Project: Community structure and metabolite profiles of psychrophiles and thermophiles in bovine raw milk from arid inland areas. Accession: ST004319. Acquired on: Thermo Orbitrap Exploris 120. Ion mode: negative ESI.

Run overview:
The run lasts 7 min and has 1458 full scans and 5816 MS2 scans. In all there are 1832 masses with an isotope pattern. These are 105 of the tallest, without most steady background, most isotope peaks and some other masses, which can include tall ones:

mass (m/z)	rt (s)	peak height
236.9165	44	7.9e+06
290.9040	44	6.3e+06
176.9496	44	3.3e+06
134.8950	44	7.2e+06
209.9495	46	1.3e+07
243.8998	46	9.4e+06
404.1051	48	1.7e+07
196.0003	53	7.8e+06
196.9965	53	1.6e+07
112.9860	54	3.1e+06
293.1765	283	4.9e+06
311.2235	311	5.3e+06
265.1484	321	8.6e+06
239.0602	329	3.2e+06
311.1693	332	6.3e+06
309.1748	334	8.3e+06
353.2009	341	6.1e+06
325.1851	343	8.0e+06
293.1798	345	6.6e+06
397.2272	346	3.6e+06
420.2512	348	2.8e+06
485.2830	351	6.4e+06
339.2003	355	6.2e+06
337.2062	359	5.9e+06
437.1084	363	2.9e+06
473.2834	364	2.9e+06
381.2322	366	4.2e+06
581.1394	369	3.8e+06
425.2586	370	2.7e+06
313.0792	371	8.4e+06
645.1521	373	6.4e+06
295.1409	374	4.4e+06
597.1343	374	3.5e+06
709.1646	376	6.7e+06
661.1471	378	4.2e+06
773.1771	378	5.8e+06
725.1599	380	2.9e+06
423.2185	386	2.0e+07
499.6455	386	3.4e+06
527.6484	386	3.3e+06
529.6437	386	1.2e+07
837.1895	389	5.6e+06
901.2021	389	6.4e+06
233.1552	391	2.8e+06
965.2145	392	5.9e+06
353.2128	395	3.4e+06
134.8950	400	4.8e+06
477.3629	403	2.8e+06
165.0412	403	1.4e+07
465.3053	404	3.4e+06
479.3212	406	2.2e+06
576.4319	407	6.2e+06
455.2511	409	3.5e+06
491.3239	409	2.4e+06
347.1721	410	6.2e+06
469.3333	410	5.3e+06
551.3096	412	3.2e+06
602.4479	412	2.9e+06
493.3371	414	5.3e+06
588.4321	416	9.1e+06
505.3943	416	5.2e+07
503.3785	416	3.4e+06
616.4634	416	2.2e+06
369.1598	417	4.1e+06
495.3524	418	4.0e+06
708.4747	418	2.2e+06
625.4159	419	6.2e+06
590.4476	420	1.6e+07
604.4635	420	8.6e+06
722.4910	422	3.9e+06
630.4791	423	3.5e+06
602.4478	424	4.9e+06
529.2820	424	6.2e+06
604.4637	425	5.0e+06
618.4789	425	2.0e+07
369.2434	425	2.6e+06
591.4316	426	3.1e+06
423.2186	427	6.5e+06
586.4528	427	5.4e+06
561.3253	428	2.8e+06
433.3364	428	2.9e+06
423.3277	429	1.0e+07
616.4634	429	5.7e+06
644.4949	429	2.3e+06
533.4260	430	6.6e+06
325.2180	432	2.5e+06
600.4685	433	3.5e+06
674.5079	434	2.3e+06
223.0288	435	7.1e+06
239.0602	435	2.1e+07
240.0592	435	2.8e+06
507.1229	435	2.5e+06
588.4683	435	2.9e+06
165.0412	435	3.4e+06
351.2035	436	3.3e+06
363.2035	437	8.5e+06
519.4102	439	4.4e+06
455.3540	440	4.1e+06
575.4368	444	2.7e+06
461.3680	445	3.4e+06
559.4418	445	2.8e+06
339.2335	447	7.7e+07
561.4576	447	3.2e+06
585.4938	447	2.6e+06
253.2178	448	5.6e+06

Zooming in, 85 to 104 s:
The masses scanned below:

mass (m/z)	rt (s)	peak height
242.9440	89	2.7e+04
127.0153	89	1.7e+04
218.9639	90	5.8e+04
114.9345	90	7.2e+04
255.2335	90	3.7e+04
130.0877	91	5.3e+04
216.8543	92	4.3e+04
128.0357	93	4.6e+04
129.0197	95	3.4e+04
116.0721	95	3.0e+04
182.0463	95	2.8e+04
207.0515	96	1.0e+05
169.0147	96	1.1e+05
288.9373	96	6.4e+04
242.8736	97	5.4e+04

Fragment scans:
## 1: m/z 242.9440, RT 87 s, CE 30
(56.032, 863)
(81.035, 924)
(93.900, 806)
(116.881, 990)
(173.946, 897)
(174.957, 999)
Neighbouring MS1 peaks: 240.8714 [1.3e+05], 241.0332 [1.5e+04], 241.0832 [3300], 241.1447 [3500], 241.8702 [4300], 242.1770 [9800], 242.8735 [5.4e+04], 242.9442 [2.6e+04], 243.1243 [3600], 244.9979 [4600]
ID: Reads as inorganic or metal-containing ion. Confidence 0.65. The spectrum may be mixed.

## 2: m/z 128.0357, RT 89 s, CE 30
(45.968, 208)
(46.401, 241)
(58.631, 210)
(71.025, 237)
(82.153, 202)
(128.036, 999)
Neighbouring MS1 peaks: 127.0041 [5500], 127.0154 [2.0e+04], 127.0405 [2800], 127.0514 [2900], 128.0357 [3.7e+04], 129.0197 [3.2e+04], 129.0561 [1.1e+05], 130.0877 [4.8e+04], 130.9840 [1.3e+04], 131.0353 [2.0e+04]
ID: Best ion formula, uncertain: C5H6NO3-. This scan alone may not settle the call. Much of the strong signal is not assigned to this ion.

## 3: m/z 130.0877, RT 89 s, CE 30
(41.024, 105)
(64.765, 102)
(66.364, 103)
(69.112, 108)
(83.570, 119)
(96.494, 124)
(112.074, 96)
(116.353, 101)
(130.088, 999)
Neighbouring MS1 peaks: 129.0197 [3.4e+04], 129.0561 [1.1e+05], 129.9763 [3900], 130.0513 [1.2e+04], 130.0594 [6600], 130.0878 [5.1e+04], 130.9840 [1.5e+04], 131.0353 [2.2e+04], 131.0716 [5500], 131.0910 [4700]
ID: The ion is C6H12NO2-. This scan alone may not settle the call.

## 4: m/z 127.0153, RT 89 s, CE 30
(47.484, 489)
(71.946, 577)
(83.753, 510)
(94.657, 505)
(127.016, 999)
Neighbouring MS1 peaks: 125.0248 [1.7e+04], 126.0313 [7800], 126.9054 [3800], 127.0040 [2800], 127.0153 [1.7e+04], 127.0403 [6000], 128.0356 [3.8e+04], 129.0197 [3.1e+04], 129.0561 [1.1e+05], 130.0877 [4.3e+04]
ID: The ion is C4H3N2O3-. This scan alone may not settle the call. Much of the strong signal is not assigned to this ion.

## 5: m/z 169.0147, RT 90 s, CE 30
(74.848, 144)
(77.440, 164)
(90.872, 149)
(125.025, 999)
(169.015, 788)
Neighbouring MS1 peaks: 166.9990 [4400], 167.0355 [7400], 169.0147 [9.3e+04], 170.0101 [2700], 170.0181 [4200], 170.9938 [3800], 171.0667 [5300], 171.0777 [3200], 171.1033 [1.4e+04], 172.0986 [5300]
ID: Ion C7H5O5-, likely [M-H]- of C7H6O5; structure open. This scan alone may not settle the call. Confidence 0.91.
Candidates for C7H6O5 [M-H]-, with the chance of each:
  0.32 Gallic acid, O=C(O)c1cc(O)c(O)c(O)c1
  0.19 Phloroglucinol carboxylic acid, O=C(O)c1c(O)cc(O)cc1O
  0.49 not listed
Peaks:
  169.015 C7H5O5- precursor
  125.025 C6H5O3- loss of CO2

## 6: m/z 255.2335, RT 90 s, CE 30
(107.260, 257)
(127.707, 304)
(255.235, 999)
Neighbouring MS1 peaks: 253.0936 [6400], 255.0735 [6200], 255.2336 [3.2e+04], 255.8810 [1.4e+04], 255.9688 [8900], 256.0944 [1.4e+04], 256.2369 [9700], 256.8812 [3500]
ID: Best ion formula, uncertain: C16H31O2-. This scan alone may not settle the call.

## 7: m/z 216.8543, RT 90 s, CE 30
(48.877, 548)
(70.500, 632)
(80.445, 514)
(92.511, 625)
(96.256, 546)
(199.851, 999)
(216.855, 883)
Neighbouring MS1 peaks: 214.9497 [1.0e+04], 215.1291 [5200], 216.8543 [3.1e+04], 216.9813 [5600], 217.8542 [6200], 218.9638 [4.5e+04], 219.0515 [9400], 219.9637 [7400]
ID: Reads as inorganic or metal-containing ion. This scan alone may not settle the call. Confidence 0.78.

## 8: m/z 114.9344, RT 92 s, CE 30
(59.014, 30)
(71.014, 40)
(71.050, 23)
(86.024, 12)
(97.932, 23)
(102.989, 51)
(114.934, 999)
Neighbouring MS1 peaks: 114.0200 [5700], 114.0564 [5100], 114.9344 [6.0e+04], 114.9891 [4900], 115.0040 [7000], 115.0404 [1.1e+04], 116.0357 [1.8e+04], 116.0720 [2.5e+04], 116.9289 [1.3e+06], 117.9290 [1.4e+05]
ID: Not annotated.

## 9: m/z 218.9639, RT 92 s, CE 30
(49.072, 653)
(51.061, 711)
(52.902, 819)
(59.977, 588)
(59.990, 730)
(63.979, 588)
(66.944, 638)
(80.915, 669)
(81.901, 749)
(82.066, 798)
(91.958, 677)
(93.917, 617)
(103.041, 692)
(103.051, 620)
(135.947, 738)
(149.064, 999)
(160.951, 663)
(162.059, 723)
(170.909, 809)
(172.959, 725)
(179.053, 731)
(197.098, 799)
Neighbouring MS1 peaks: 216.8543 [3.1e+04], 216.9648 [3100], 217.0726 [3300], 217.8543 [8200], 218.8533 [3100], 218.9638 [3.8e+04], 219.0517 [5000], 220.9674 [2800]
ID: Reads as inorganic or metal-containing ion. This scan alone may not settle the call. Confidence 0.78.

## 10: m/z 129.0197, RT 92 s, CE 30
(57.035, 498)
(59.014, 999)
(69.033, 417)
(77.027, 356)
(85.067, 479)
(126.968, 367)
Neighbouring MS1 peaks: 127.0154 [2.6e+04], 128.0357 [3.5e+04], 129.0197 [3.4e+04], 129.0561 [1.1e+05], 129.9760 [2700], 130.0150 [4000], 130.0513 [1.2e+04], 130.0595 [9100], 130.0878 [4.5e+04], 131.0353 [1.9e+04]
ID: The ion is C5H5O4-. The spectrum may be mixed.

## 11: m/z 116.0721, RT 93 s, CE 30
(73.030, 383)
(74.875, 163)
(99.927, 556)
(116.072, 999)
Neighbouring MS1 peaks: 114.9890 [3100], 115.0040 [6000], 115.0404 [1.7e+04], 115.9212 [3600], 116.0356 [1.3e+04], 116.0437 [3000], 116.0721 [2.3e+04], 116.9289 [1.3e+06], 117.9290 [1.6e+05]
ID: Ion C5H10NO2-, likely [M-H]- of C5H11NO2; structure open.

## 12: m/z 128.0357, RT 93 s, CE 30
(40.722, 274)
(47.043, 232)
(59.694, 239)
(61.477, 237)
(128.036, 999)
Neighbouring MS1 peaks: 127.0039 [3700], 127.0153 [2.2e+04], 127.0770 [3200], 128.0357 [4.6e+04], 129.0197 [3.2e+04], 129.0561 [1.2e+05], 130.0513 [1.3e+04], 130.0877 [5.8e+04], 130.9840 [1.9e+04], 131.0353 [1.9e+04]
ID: The ion is C5H6NO3-. This scan alone may not settle the call.

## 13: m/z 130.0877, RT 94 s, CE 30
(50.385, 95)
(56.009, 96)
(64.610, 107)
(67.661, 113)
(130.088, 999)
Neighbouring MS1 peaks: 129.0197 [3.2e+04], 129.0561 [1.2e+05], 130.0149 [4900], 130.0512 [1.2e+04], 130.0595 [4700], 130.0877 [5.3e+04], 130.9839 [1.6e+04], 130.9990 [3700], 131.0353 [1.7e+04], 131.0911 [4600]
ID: The ion is C6H12NO2-. This scan alone may not settle the call.

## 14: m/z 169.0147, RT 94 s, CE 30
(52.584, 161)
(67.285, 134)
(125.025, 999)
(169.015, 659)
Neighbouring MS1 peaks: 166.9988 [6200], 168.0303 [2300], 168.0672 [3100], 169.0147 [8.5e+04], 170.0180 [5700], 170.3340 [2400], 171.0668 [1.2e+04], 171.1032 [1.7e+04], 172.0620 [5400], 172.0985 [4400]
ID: Ion C7H5O5-, likely [M-H]- of C7H6O5; structure open. This scan alone may not settle the call. Confidence 0.92.
Peaks:
  169.015 C7H5O5- precursor
  125.025 C6H5O3- loss of CO2

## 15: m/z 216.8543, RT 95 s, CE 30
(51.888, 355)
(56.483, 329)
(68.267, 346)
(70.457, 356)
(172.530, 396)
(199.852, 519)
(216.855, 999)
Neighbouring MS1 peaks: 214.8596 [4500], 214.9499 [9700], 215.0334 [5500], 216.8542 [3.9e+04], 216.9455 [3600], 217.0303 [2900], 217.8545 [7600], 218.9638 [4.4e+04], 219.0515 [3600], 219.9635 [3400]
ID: Reads as inorganic or metal-containing ion. This scan alone may not settle the call. Confidence 0.78.

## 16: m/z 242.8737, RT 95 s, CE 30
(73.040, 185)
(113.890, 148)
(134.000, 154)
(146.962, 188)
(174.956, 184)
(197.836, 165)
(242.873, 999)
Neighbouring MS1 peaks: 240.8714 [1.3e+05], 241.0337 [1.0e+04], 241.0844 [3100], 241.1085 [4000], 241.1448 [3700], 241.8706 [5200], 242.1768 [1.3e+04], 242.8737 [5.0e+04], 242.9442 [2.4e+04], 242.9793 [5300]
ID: Reads as inorganic or metal-containing ion. Confidence 0.65.

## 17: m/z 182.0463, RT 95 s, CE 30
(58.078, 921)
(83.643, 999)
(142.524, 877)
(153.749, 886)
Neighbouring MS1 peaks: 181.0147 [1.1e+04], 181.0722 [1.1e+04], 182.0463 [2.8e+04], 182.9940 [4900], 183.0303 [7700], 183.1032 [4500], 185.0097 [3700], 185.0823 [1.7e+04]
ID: The ion is C8H8NO4-. This scan alone may not settle the call. Much of the strong signal is not assigned to this ion.

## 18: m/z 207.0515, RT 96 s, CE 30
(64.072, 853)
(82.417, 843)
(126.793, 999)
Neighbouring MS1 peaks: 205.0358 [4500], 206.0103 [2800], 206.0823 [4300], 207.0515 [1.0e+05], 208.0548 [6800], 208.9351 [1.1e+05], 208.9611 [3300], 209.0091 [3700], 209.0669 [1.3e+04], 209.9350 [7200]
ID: The ion is C7H11O7-. This scan alone may not settle the call. Much of the strong signal is not assigned to this ion.

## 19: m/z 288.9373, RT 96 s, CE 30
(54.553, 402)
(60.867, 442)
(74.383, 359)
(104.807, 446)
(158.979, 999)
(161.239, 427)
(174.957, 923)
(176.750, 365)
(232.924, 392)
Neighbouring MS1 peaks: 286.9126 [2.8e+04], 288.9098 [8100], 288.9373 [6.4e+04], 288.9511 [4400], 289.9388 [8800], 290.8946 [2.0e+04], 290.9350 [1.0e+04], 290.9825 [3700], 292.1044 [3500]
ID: Reads as inorganic or metal-containing ion. This scan alone may not settle the call. Confidence 0.78.

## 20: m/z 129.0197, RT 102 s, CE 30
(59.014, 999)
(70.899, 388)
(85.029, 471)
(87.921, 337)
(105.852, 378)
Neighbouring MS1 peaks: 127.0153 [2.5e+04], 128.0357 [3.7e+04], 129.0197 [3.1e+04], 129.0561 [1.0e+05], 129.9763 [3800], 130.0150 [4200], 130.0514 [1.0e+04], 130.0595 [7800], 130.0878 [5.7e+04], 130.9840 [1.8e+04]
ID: Ion C5H5O4-, likely [M-H]- of C5H6O4; structure open. Confidence 0.80. The spectrum may be mixed.
Peaks:
  85.029 C4H5O2- loss of CO2
  59.014 C2H3O2- loss of C3H2O2

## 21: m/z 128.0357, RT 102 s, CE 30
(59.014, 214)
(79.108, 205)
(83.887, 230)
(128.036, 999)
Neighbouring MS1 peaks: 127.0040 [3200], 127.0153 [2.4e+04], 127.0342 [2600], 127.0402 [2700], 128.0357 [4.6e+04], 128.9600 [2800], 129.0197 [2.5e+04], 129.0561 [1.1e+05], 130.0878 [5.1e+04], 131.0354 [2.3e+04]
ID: Ion C5H6NO3-, likely [M-H]- of C5H7NO3; structure open.

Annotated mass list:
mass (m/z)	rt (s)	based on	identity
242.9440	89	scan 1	probably an inorganic or metal-containing ion
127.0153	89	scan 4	probably C4H3N2O3- (the spectrum may be mixed)
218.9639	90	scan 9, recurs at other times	probably an inorganic or metal-containing ion (perhaps background, or a peak's tail)
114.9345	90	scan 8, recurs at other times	unassigned (perhaps background, or a peak's tail)
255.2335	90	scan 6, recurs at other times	tentatively C16H31O2- (perhaps background, or a peak's tail)
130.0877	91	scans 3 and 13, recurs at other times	probably C6H12NO2- (perhaps background, or a peak's tail)
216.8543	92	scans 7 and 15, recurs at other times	probably an inorganic or metal-containing ion (perhaps background, or a peak's tail)
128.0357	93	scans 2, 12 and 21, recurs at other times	probably C5H7NO3 [M-H]- (perhaps background, or a peak's tail)
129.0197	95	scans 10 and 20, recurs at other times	probably C5H6O4 [M-H]- (the spectrum may be mixed) (perhaps background, or a peak's tail)
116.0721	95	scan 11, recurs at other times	probably C5H11NO2 [M-H]- (perhaps background, or a peak's tail)
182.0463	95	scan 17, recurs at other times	probably C8H8NO4- (the spectrum may be mixed) (perhaps background, or a peak's tail)
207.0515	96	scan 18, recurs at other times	probably C7H11O7- (the spectrum may be mixed) (perhaps background, or a peak's tail)
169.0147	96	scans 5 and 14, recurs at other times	probably C7H6O5 [M-H]- (perhaps background, or a peak's tail)
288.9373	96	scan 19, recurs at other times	probably an inorganic or metal-containing ion (perhaps background, or a peak's tail)
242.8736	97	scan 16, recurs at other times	probably an inorganic or metal-containing ion (perhaps background, or a peak's tail)